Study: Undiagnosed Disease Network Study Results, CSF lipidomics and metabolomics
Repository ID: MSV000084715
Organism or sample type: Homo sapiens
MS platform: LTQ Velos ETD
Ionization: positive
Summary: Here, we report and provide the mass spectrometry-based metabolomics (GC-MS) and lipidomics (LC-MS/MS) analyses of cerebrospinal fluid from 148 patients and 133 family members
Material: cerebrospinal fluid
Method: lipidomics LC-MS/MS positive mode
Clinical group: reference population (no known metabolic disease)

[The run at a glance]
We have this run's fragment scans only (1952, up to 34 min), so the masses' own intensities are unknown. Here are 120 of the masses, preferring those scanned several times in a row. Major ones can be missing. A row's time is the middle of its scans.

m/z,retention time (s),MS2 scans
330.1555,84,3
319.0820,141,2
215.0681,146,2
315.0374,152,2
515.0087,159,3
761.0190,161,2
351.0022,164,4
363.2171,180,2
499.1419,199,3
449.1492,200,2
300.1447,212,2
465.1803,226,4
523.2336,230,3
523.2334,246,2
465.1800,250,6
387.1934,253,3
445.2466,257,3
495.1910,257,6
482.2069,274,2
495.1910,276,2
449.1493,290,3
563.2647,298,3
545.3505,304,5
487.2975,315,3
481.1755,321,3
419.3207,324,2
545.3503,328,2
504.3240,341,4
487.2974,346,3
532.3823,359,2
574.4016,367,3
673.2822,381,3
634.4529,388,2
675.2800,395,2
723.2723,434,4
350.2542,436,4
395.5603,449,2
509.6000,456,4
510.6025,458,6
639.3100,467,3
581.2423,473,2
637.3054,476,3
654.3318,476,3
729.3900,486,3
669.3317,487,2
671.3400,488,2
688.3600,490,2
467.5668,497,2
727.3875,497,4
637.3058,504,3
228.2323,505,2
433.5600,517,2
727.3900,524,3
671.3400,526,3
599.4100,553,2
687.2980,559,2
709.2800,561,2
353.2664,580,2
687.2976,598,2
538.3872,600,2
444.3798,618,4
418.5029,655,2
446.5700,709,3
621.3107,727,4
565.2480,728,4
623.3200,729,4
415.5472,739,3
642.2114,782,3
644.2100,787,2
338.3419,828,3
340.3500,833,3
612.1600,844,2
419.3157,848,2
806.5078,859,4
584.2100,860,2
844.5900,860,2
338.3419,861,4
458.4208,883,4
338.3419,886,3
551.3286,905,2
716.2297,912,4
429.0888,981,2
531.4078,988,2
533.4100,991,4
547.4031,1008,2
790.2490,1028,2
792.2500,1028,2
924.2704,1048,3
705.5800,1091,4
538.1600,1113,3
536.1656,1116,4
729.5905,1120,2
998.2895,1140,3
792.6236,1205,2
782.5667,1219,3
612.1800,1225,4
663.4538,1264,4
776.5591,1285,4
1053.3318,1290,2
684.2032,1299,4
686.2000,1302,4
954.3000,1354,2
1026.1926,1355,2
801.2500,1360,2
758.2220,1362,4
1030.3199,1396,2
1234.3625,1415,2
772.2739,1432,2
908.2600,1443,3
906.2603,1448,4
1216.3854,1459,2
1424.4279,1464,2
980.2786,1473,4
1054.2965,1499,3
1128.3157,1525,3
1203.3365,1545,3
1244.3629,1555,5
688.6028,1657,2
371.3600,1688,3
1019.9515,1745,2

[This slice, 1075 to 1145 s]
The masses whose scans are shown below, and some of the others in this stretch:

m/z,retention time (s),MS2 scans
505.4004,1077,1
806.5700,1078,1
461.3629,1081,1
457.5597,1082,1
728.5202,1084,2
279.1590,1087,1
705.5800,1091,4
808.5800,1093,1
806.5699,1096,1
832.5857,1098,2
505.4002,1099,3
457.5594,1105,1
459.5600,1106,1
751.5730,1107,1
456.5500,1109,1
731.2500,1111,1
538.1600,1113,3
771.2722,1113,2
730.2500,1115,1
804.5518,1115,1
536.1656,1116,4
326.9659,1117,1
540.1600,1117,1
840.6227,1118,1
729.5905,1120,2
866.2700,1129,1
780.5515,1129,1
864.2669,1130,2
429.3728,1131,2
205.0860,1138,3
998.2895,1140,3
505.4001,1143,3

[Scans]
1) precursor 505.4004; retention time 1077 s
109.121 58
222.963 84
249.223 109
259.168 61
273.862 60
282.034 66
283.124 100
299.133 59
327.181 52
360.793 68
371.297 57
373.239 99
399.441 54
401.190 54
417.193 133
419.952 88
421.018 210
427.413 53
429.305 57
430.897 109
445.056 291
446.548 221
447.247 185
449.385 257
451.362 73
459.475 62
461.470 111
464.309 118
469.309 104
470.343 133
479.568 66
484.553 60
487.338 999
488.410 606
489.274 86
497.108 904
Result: Best ion formula, uncertain: C30H53N2O4+. A better scan would help confirm this. Some main peaks are unassigned, so the spectrum may be mixed.

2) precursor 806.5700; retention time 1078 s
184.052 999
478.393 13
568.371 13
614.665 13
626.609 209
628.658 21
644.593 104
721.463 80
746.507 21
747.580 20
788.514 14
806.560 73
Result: Best ion formula, uncertain: C46H81NO8P+. A better scan would help confirm this.

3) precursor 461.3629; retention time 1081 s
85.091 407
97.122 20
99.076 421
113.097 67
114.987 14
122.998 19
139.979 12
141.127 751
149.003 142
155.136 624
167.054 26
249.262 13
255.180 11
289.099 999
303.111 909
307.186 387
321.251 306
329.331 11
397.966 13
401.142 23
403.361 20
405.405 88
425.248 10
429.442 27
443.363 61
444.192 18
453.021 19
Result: The ion is C29H49O4+. A better scan would help confirm this. Some main peaks are unassigned, so the spectrum may be mixed.

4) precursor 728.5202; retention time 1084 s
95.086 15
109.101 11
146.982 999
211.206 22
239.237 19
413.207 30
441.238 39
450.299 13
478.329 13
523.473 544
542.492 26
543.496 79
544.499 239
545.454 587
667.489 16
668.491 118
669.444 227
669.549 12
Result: Likely formula C38H76NO8P ([M+Na]+, ion C38H76NNaO8P+). Likely class: Glycerophospholipids.
Peak formulas, by exact mass: 545.454: C33H62NaO4+ | 523.473: C33H63O4+ | 146.982: C2H5NaO4P+

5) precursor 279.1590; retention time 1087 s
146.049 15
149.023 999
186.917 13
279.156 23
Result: Likely formula C16H22O4 ([M+H]+, ion C16H23O4+).
Possible structures for C16H22O4 [M+H]+ (probability): Dibutyl phthalate, CCCCOC(=O)c1ccccc1C(=O)OCCCC, p=0.34 | Octyl hydrogen phthalate, CCCCCCCCOC(=O)c1ccccc1C(=O)O, p=0.06 | Diisobutyl phthalate, CC(C)COC(=O)c1ccccc1C(=O)OCC(C)C, p=0.05 | none of these, p=0.55
Peak formulas, by exact mass: 149.023: C8H5O3+

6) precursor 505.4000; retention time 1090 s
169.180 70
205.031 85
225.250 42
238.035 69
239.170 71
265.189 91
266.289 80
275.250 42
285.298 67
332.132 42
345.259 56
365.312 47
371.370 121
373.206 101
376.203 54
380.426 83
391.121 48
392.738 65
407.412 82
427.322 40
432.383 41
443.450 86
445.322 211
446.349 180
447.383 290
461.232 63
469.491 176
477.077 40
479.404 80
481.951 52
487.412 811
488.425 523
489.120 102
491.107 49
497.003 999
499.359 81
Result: Best ion formula, uncertain: C30H53N2O4+. A better scan would help confirm this.

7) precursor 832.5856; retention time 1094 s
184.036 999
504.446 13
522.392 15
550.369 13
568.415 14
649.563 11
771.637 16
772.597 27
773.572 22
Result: Likely formula C48H82NO8P ([M+H]+, ion C48H83NO8P+). A better scan would help confirm this.
Peak formulas, by exact mass: 184.036: C4H11NO5P+

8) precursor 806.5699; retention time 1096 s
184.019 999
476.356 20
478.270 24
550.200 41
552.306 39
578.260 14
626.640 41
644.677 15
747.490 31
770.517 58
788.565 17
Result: The ion is C46H81NO8P+. A better scan would help confirm this. Some main peaks are unassigned, so the spectrum may be mixed.

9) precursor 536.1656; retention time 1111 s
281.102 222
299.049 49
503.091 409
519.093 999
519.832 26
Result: Reads as siloxane background ion. A better scan would help confirm this.

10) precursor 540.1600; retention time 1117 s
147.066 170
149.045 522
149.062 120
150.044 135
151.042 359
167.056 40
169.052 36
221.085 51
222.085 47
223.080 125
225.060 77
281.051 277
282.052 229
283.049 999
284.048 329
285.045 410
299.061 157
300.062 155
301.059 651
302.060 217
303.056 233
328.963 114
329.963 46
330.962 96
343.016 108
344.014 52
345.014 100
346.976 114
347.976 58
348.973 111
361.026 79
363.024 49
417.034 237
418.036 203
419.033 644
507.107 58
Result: By mass alone: 149.045 C5H9O5+, 147.066 C6H11O4+. No formula scored well. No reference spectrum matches.

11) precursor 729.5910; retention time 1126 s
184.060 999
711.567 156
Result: The ion is C41H82N2O6P+. A better scan would help confirm this.

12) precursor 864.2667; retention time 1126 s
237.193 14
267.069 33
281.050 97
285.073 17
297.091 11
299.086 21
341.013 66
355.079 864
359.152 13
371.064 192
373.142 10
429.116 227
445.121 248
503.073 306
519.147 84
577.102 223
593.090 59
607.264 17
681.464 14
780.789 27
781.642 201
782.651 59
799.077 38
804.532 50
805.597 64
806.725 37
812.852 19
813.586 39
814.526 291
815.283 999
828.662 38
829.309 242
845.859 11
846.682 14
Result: Reads as siloxane background ion. A better scan would help confirm this.

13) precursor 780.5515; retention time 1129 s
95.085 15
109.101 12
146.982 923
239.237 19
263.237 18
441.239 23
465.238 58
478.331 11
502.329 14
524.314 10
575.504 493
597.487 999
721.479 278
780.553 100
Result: Likely formula C42H80NO8P ([M+Na]+, ion C42H80NNaO8P+). Likely class: Glycerophospholipids.
Peak formulas, by exact mass: 780.553: C42H80NNaO8P+ precursor | 721.479: C39H71NaO8P+ loss of C3H9N | 575.504: C37H67O4+ | 465.238: C23H39NaO6P+ | 146.982: C2H5NaO4P+

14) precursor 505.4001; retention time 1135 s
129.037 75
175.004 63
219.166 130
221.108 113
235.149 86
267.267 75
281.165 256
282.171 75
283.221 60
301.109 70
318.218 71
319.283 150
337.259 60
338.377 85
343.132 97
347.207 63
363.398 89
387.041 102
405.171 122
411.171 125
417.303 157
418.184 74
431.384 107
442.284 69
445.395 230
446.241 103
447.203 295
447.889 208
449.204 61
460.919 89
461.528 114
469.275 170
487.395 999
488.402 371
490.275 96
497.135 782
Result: Best ion formula, uncertain: C30H53N2O4+. A better scan would help confirm this.

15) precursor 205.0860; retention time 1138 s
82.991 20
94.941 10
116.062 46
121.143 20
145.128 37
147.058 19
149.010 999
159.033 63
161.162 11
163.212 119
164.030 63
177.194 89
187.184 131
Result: Best ion formula, uncertain: C12H13O3+. A better scan would help confirm this. Some main peaks are unassigned, so the spectrum may be mixed.

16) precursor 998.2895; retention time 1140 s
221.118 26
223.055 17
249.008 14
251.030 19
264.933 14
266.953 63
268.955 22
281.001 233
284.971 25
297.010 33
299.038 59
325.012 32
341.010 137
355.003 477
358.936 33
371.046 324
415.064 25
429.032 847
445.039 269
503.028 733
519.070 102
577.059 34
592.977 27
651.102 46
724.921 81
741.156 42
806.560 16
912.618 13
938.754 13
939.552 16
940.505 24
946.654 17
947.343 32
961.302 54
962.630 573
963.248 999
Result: Reads as siloxane background ion. A better scan would help confirm this.

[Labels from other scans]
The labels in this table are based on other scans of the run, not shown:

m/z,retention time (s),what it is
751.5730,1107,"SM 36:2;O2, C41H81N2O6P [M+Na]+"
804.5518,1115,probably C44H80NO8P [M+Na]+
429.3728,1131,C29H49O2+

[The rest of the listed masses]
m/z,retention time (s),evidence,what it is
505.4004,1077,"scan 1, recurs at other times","tentatively C30H53N2O4+ (the spectrum may be mixed) (perhaps background, or a peak's tail)"
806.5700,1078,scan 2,tentatively C46H81NO8P+
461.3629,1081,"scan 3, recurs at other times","probably C29H49O4+ (the spectrum may be mixed) (perhaps background, or a peak's tail)"
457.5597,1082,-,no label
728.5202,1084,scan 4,probably C38H76NO8P [M+Na]+
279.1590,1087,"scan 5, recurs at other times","probably C16H22O4 [M+H]+ (perhaps background, or a peak's tail)"
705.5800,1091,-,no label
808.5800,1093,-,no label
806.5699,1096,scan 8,probably C46H81NO8P+ (the spectrum may be mixed)
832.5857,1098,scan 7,probably C48H82NO8P [M+H]+
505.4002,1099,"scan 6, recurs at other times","tentatively C30H53N2O4+ (perhaps background, or a peak's tail)"
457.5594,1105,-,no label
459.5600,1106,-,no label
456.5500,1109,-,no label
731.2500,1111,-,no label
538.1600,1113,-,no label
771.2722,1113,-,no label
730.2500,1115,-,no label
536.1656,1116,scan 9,probably a siloxane background ion
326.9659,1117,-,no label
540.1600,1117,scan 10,no label
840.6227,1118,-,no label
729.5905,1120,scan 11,probably C41H82N2O6P+
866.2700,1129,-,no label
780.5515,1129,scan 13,probably C42H80NO8P [M+Na]+
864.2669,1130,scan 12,probably a siloxane background ion
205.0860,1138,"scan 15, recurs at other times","tentatively C12H13O3+ (the spectrum may be mixed) (perhaps background, or a peak's tail)"
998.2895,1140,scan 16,probably a siloxane background ion
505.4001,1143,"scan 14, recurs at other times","tentatively C30H53N2O4+ (perhaps background, or a peak's tail)"